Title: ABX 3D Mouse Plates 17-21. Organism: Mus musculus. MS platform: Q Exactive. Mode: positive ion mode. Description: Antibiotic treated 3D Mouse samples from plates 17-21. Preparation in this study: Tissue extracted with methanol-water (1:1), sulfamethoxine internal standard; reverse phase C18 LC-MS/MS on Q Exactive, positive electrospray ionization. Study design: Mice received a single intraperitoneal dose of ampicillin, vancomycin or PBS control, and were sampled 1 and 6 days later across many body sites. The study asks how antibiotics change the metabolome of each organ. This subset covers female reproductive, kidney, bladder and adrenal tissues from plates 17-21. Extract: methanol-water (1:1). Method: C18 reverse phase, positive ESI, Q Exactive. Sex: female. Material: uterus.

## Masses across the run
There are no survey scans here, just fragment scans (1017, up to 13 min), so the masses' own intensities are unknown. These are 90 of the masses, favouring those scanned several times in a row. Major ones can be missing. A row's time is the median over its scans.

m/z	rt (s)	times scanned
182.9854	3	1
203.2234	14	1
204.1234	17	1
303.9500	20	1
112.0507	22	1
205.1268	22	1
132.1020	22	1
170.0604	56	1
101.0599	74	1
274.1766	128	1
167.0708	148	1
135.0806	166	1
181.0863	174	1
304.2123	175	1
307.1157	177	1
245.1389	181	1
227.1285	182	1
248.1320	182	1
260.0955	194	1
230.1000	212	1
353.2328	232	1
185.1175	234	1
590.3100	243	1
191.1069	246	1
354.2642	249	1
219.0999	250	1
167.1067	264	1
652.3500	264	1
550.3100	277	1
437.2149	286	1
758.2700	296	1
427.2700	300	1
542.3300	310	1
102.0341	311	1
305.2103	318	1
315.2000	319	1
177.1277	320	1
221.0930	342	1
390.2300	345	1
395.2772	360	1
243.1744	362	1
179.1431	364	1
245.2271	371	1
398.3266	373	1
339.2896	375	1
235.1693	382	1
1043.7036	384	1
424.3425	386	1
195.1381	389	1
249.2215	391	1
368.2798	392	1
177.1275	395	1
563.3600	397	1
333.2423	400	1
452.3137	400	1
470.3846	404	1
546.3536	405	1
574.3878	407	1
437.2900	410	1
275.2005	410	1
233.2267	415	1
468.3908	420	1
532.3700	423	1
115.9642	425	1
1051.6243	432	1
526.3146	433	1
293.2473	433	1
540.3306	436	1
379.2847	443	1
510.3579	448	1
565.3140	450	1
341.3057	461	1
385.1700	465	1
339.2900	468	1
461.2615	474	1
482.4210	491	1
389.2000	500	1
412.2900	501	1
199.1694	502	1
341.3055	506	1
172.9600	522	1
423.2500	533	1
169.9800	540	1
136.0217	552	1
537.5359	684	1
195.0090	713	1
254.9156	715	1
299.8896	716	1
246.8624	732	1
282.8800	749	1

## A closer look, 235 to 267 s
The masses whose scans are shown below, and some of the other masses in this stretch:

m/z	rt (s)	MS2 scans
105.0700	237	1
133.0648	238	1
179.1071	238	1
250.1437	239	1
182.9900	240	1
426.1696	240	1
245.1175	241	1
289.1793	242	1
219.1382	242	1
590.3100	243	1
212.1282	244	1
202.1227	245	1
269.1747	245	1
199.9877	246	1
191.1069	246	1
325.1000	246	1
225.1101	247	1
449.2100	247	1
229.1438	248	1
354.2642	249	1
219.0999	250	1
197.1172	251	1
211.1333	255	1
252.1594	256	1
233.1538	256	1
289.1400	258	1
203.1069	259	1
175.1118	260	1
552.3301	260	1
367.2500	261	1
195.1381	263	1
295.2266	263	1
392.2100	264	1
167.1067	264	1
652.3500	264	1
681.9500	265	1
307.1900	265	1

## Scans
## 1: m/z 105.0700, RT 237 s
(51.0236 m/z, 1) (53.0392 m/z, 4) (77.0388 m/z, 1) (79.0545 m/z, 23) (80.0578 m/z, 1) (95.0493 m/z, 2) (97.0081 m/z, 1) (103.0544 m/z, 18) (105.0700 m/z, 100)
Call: The ion is C8H9+. Estimated probability 1.00.
Annotated peaks: m/z 53.0392 C4H5+ (loss of C4H4); m/z 79.0545 C6H7+ (loss of C2H2); m/z 105.0700 C8H9+ precursor

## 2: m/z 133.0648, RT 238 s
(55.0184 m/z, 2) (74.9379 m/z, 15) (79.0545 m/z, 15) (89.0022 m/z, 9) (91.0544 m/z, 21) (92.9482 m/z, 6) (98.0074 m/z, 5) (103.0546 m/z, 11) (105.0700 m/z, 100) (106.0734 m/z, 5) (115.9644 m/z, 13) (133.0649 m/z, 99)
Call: The ion is C9H9O+. Estimated probability 1.00. Class: Benzene and substituted derivatives.
Annotated peaks: m/z 79.0545 C6H7+ (loss of C3H2O); m/z 91.0544 C7H7+ (loss of C2H2O); m/z 103.0546 C8H7+ (loss of CH2O); m/z 105.0700 C8H9+ (loss of CO); m/z 133.0649 C9H9O+ precursor

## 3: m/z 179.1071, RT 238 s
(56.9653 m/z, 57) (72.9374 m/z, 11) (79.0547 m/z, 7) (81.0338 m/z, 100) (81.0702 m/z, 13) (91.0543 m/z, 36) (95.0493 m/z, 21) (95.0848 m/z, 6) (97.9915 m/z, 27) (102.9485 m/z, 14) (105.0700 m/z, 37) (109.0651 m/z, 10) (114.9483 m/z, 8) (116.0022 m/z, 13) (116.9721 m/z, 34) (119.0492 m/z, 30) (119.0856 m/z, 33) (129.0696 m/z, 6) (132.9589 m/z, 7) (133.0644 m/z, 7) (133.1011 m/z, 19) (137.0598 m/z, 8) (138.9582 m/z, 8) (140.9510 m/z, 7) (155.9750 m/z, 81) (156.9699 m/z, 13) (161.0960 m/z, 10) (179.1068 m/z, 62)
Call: The ion is C11H15O2+. Estimated probability 0.99.
Annotated peaks: m/z 79.0547 C6H7+; m/z 81.0338 C5H5O+ (loss of C6H10O); m/z 81.0702 C6H9+ (loss of C5H6O2); m/z 91.0543 C7H7+ (loss of C4H8O2); m/z 95.0493 C6H7O+ (loss of C5H8O); m/z 95.0848 C7H11+ (loss of C4H4O2); m/z 105.0700 C8H9+ (loss of C3H6O2); m/z 109.0651 C7H9O+ (loss of C4H6O); m/z 119.0492 C8H7O+ (loss of C3H8O); m/z 119.0856 C9H11+ (loss of C2H4O2); m/z 129.0696 C10H9+; m/z 133.0644 C9H9O+ (loss of C2H6O); m/z 133.1011 C10H13+ (loss of CH2O2); m/z 137.0598 C8H9O2+ (loss of C3H6); m/z 161.0960 C11H13O+ (loss of H2O); m/z 179.1068 C11H15O2+ precursor

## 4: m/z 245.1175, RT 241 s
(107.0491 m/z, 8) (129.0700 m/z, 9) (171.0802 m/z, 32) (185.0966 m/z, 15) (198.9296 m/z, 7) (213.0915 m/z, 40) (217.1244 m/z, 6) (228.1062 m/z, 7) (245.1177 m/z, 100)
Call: The ion is C15H17O3+. Estimated probability 1.00.
Annotated peaks: m/z 107.0491 C7H7O+; m/z 129.0700 C10H9+; m/z 171.0802 C12H11O+ (loss of C3H6O2); m/z 185.0966 C13H13O+ (loss of C2H4O2); m/z 213.0915 C14H13O2+ (loss of CH4O); m/z 245.1177 C15H17O3+ precursor

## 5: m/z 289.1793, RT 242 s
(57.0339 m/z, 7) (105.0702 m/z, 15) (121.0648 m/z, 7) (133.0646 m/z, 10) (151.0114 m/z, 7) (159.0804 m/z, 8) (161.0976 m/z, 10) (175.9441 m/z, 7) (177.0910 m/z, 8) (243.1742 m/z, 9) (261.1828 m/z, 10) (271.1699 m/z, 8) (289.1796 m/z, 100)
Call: The ion is C18H25O3+. Estimated probability 0.92.
Annotated peaks: m/z 57.0339 C3H5O+; m/z 105.0702 C8H9+; m/z 121.0648 C8H9O+; m/z 133.0646 C9H9O+; m/z 159.0804 C11H11O+; m/z 177.0910 C11H13O2+; m/z 243.1742 C17H23O+ (loss of CH2O2); m/z 271.1699 C18H23O2+ (loss of H2O); m/z 289.1796 C18H25O3+ precursor

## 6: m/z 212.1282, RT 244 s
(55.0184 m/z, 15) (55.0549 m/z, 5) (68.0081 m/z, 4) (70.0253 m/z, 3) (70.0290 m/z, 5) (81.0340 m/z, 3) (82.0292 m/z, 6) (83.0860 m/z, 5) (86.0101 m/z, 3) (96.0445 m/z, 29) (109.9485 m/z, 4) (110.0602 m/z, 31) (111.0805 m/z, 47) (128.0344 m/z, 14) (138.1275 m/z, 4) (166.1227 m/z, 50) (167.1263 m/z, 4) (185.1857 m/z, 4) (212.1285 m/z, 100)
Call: The ion is C11H18NO3+. Estimated probability 0.99. Class: Carboxylic acids and derivatives.
Annotated peaks: m/z 55.0184 C3H3O+; m/z 55.0549 C4H7+; m/z 70.0290 C3H4NO+; m/z 81.0340 C5H5O+; m/z 82.0292 C4H4NO+; m/z 83.0860 C6H11+; m/z 96.0445 C5H6NO+; m/z 110.0602 C6H8NO+; m/z 111.0805 C7H11O+; m/z 128.0344 C5H6NO3+ (loss of C6H12); m/z 138.1275 C9H16N+ (loss of C2H2O3); m/z 166.1227 C10H16NO+ (loss of CH2O2); m/z 212.1285 C11H18NO3+ precursor

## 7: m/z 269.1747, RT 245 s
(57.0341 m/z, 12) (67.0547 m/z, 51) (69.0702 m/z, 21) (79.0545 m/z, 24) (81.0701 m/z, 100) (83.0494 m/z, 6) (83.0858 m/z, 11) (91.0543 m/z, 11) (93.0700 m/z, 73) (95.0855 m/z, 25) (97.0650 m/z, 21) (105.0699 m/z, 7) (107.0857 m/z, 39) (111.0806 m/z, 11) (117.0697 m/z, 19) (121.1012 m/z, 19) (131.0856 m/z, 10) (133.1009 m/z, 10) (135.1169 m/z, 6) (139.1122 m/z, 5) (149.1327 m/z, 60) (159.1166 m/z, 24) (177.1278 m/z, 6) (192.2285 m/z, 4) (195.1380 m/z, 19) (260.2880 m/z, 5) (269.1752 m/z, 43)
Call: The ion is C15H25O4+. Estimated probability 1.00.
Annotated peaks: m/z 57.0341 C3H5O+; m/z 67.0547 C5H7+; m/z 69.0702 C5H9+; m/z 79.0545 C6H7+; m/z 81.0701 C6H9+; m/z 83.0494 C5H7O+; m/z 83.0858 C6H11+; m/z 91.0543 C7H7+; m/z 93.0700 C7H9+; m/z 95.0855 C7H11+; m/z 97.0650 C6H9O+; m/z 105.0699 C8H9+; m/z 107.0857 C8H11+; m/z 111.0806 C7H11O+; m/z 117.0697 C9H9+; m/z 121.1012 C9H13+; m/z 131.0856 C10H11+; m/z 133.1009 C10H13+; m/z 135.1169 C10H15+; m/z 139.1122 C9H15O+; m/z 149.1327 C11H17+; m/z 159.1166 C12H15+; m/z 177.1278 C12H17O+ (loss of C3H8O3); m/z 195.1380 C12H19O2+ (loss of C3H6O2); m/z 269.1752 C15H25O4+ precursor

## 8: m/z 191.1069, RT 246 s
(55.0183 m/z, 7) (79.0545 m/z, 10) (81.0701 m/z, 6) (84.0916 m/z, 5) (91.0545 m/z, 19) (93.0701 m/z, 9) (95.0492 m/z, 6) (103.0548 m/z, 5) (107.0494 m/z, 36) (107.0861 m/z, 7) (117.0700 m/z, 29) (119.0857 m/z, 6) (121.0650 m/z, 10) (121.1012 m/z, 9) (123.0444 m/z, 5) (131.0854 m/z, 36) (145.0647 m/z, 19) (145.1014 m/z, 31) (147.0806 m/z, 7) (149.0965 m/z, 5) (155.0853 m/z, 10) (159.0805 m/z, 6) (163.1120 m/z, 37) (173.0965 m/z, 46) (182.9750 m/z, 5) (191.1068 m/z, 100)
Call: The ion is C12H15O2+. Estimated probability 1.00.
Annotated peaks: m/z 55.0183 C3H3O+; m/z 79.0545 C6H7+; m/z 81.0701 C6H9+; m/z 91.0545 C7H7+; m/z 93.0701 C7H9+ (loss of C5H6O2); m/z 95.0492 C6H7O+ (loss of C6H8O); m/z 103.0548 C8H7+ (loss of C4H8O2); m/z 107.0494 C7H7O+ (loss of C5H8O); m/z 107.0861 C8H11+ (loss of C4H4O2); m/z 117.0700 C9H9+ (loss of C3H6O2); m/z 119.0857 C9H11+ (loss of C3H4O2); m/z 121.0650 C8H9O+ (loss of C4H6O); m/z 121.1012 C9H13+ (loss of C3H2O2); m/z 123.0444 C7H7O2+ (loss of C5H8); m/z 131.0854 C10H11+ (loss of C2H4O2); m/z 145.0647 C10H9O+ (loss of C2H6O); m/z 145.1014 C11H13+ (loss of CH2O2); m/z 147.0806 C10H11O+ (loss of C2H4O); m/z 149.0965 C10H13O+ (loss of C2H2O); m/z 155.0853 C12H11+ (loss of 2 H2O); m/z 159.0805 C11H11O+ (loss of CH4O); m/z 163.1120 C11H15O+ (loss of CO); m/z 173.0965 C12H13O+ (loss of H2O); m/z 191.1068 C12H15O2+ precursor

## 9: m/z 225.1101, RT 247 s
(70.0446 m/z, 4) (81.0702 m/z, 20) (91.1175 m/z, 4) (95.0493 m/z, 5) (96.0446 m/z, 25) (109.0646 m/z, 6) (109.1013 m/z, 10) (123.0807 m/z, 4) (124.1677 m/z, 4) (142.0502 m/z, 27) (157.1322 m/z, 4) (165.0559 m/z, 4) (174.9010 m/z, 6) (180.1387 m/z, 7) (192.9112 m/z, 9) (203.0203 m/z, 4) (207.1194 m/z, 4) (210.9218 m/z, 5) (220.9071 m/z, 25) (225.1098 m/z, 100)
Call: Tentative composition C10H18NaO4+. Another ion of the same compound would help confirm this.

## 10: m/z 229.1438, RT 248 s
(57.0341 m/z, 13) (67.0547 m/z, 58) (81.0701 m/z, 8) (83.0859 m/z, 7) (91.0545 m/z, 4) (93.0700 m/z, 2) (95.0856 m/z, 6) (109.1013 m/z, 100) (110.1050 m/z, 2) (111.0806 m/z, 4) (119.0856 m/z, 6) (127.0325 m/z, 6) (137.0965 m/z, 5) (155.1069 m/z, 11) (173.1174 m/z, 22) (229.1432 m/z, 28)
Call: Likely formula C12H20O4 ([M+H]+, ion C12H21O4+). Estimated probability 0.95.
Annotated peaks: m/z 57.0341 C3H5O+; m/z 67.0547 C5H7+; m/z 81.0701 C6H9+; m/z 83.0859 C6H11+; m/z 91.0545 C7H7+; m/z 95.0856 C7H11+; m/z 109.1013 C8H13+; m/z 111.0806 C7H11O+; m/z 119.0856 C9H11+; m/z 137.0965 C9H13O+ (loss of C3H8O3); m/z 155.1069 C9H15O2+ (loss of C3H6O2); m/z 173.1174 C9H17O3+ (loss of C3H4O); m/z 229.1432 C12H21O4+ precursor

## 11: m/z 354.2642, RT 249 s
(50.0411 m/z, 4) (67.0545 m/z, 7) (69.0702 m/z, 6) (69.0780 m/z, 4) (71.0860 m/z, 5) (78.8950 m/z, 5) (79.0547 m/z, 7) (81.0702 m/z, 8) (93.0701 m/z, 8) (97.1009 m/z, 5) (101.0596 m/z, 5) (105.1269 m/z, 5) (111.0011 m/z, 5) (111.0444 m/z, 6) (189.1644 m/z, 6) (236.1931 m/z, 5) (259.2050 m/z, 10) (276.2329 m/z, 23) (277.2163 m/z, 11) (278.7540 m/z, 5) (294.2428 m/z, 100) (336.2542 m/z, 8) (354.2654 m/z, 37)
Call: The ion is C20H36NO4+. Estimated probability 0.99.
Annotated peaks: m/z 67.0545 C5H7+; m/z 69.0702 C5H9+; m/z 71.0860 C5H11+; m/z 79.0547 C6H7+; m/z 81.0702 C6H9+; m/z 93.0701 C7H9+; m/z 97.1009 C7H13+; m/z 101.0596 C5H9O2+; m/z 111.0444 C6H7O2+; m/z 189.1644 C14H21+; m/z 259.2050 C18H27O+; m/z 276.2329 C18H30NO+ (loss of C2H6O3); m/z 277.2163 C18H29O2+ (loss of C2H7NO2); m/z 294.2428 C18H32NO2+ (loss of C2H4O2); m/z 336.2542 C20H34NO3+ (loss of H2O); m/z 354.2654 C20H36NO4+ precursor

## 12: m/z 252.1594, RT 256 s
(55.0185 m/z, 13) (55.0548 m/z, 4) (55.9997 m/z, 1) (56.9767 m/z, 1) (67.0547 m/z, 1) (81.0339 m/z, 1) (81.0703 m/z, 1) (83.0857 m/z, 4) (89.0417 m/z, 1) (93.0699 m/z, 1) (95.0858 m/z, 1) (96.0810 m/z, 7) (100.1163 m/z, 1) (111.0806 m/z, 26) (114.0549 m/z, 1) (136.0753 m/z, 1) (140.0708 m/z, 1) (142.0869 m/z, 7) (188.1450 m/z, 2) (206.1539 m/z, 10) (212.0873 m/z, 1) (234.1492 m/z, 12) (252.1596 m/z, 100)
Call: Likely formula C14H21NO3 ([M+H]+, ion C14H22NO3+). Estimated probability 0.82.
Annotated peaks: m/z 55.0185 C3H3O+; m/z 55.0548 C4H7+; m/z 67.0547 C5H7+; m/z 81.0703 C6H9+; m/z 83.0857 C6H11+; m/z 93.0699 C7H9+; m/z 95.0858 C7H11+; m/z 96.0810 C6H10N+; m/z 111.0806 C7H11O+; m/z 114.0549 C5H8NO2+; m/z 136.0753 C8H10NO+; m/z 142.0869 C7H12NO2+; m/z 206.1539 C13H20NO+ (loss of CH2O2); m/z 234.1492 C14H20NO2+ (loss of H2O); m/z 252.1596 C14H22NO3+ precursor

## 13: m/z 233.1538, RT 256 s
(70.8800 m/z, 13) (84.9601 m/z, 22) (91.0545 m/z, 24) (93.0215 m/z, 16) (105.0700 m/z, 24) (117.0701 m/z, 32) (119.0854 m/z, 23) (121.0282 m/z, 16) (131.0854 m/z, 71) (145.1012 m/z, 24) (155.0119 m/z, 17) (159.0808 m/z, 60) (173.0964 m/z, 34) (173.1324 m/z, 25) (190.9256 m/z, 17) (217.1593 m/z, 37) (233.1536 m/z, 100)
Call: The ion is C15H21O2+. Estimated probability 0.99.
Annotated peaks: m/z 91.0545 C7H7+; m/z 105.0700 C8H9+; m/z 117.0701 C9H9+; m/z 119.0854 C9H11+; m/z 121.0282 C7H5O2+; m/z 131.0854 C10H11+; m/z 145.1012 C11H13+ (loss of C4H8O2); m/z 159.0808 C11H11O+ (loss of C4H10O); m/z 173.0964 C12H13O+ (loss of C3H8O); m/z 173.1324 C13H17+ (loss of C2H4O2); m/z 233.1536 C15H21O2+ precursor

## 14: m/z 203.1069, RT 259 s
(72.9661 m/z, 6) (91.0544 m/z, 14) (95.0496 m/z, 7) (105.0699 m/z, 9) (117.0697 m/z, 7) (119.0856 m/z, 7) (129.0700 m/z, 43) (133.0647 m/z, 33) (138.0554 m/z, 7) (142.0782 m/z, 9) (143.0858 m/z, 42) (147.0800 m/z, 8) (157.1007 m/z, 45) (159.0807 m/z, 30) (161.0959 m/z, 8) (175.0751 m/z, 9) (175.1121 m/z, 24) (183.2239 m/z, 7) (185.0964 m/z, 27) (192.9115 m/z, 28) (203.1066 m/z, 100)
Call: The ion is C13H15O2+. Estimated probability 1.00.
Annotated peaks: m/z 91.0544 C7H7+; m/z 95.0496 C6H7O+; m/z 105.0699 C8H9+ (loss of C5H6O2); m/z 117.0697 C9H9+ (loss of C4H6O2); m/z 119.0856 C9H11+ (loss of C4H4O2); m/z 129.0700 C10H9+ (loss of C3H6O2); m/z 133.0647 C9H9O+ (loss of C4H6O); m/z 142.0782 C11H10+•; m/z 143.0858 C11H11+ (loss of C2H4O2); m/z 147.0800 C10H11O+ (loss of C3H4O); m/z 157.1007 C12H13+ (loss of CH2O2); m/z 159.0807 C11H11O+ (loss of C2H4O); m/z 161.0959 C11H13O+ (loss of C2H2O); m/z 175.0751 C11H11O2+ (loss of C2H4); m/z 175.1121 C12H15O+ (loss of CO); m/z 185.0964 C13H13O+ (loss of H2O); m/z 203.1066 C13H15O2+ precursor

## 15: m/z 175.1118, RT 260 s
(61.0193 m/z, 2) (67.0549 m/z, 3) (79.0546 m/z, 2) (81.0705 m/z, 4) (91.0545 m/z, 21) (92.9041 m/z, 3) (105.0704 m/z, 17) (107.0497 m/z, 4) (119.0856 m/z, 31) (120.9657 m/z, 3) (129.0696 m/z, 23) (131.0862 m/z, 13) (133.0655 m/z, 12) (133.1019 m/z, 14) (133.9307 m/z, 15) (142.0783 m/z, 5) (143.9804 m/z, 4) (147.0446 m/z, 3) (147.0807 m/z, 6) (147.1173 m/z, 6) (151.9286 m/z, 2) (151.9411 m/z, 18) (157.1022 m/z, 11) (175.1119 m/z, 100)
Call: The ion is C12H15O+. Estimated probability 1.00.
Annotated peaks: m/z 67.0549 C5H7+; m/z 79.0546 C6H7+ (loss of C6H8O); m/z 81.0705 C6H9+ (loss of C6H6O); m/z 91.0545 C7H7+ (loss of C5H8O); m/z 105.0704 C8H9+ (loss of C4H6O); m/z 107.0497 C7H7O+ (loss of C5H8); m/z 119.0856 C9H11+ (loss of C3H4O); m/z 129.0696 C10H9+ (loss of C2H6O); m/z 131.0862 C10H11+ (loss of C2H4O); m/z 133.0655 C9H9O+ (loss of C3H6); m/z 133.1019 C10H13+ (loss of C2H2O); m/z 142.0783 C11H10+•; m/z 147.0807 C10H11O+ (loss of C2H4); m/z 147.1173 C11H15+ (loss of CO); m/z 157.1022 C12H13+ (loss of H2O); m/z 175.1119 C12H15O+ precursor

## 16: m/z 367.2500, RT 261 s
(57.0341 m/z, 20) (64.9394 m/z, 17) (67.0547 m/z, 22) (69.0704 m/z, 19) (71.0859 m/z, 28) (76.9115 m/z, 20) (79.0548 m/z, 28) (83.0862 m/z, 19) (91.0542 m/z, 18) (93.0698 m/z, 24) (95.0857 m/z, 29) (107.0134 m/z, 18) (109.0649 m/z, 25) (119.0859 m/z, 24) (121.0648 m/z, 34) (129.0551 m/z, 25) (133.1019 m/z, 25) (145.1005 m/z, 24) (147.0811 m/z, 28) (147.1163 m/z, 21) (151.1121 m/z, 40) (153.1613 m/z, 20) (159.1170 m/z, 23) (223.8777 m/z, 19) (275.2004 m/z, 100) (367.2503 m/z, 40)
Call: Tentative composition C21H35O5+. A better scan would help confirm this. Estimated probability 0.76.
Annotated peaks: m/z 57.0341 C3H5O+; m/z 67.0547 C5H7+; m/z 69.0704 C5H9+; m/z 71.0859 C5H11+; m/z 79.0548 C6H7+; m/z 83.0862 C6H11+; m/z 91.0542 C7H7+; m/z 93.0698 C7H9+; m/z 95.0857 C7H11+; m/z 109.0649 C7H9O+; m/z 119.0859 C9H11+; m/z 121.0648 C8H9O+; m/z 129.0551 C6H9O3+; m/z 133.1019 C10H13+; m/z 145.1005 C11H13+; m/z 147.0811 C10H11O+; m/z 147.1163 C11H15+; m/z 151.1121 C10H15O+; m/z 159.1170 C12H15+; m/z 275.2004 C18H27O2+ (loss of C3H8O3); m/z 367.2503 C21H35O5+ precursor

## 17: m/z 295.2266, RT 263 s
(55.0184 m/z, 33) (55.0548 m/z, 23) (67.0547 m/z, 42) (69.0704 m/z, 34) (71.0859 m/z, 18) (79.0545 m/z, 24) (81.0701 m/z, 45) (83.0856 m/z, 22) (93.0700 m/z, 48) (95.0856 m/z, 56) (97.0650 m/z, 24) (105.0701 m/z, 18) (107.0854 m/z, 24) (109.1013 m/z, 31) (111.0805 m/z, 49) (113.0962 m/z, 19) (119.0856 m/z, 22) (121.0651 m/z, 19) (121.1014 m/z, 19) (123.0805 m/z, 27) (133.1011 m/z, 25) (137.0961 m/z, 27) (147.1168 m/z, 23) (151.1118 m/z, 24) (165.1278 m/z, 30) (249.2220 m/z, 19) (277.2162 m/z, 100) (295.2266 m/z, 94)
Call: The ion is C18H31O3+. Estimated probability 1.00.
Annotated peaks: m/z 55.0184 C3H3O+; m/z 55.0548 C4H7+; m/z 67.0547 C5H7+; m/z 69.0704 C5H9+; m/z 71.0859 C5H11+; m/z 79.0545 C6H7+; m/z 81.0701 C6H9+; m/z 83.0856 C6H11+; m/z 93.0700 C7H9+; m/z 95.0856 C7H11+; m/z 97.0650 C6H9O+; m/z 105.0701 C8H9+; m/z 107.0854 C8H11+; m/z 109.1013 C8H13+; m/z 111.0805 C7H11O+; m/z 113.0962 C7H13O+; m/z 119.0856 C9H11+; m/z 121.0651 C8H9O+; m/z 121.1014 C9H13+; m/z 123.0805 C8H11O+; m/z 133.1011 C10H13+; m/z 137.0961 C9H13O+; m/z 147.1168 C11H15+; m/z 151.1118 C10H15O+; m/z 165.1278 C11H17O+; m/z 249.2220 C17H29O+ (loss of CH2O2); m/z 277.2162 C18H29O2+ (loss of H2O); m/z 295.2266 C18H31O3+ precursor

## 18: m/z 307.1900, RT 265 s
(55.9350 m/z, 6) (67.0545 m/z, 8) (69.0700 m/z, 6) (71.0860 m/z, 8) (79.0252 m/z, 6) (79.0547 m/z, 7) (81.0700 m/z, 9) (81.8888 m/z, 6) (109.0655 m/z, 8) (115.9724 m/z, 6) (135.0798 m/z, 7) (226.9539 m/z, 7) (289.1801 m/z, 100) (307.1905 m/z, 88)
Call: The ion is C18H27O4+. Estimated probability 0.93.
Annotated peaks: m/z 67.0545 C5H7+; m/z 69.0700 C5H9+; m/z 71.0860 C5H11+; m/z 79.0547 C6H7+; m/z 81.0700 C6H9+; m/z 109.0655 C7H9O+; m/z 135.0798 C9H11O+; m/z 289.1801 C18H25O3+ (loss of H2O); m/z 307.1905 C18H27O4+ precursor

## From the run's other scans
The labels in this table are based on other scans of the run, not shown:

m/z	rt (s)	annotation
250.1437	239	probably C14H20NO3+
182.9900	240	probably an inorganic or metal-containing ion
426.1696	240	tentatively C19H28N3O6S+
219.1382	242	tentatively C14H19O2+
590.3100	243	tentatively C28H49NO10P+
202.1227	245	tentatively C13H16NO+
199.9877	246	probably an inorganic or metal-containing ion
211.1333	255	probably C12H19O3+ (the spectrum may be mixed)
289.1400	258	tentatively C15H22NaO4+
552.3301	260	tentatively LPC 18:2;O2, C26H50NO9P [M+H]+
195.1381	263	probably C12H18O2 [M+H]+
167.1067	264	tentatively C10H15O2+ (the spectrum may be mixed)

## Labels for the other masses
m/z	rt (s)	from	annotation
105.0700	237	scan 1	C8H9+
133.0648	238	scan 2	C9H9O+
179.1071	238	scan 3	C11H15O2+
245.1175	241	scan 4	C15H17O3+
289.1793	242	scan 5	C18H25O3+
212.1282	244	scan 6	C11H18NO3+
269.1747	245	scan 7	C15H25O4+
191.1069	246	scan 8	C12H15O2+
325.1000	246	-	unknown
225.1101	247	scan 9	tentatively C10H18NaO4+
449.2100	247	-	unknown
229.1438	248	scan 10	probably C12H20O4 [M+H]+
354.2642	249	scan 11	C20H36NO4+
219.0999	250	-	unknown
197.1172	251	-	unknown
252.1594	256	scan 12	probably C14H21NO3 [M+H]+
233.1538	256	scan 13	C15H21O2+
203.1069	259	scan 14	C13H15O2+
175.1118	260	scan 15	C12H15O+
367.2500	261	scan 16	tentatively C21H35O5+
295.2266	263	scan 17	C18H31O3+
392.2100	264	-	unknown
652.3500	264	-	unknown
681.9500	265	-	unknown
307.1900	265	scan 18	C18H27O4+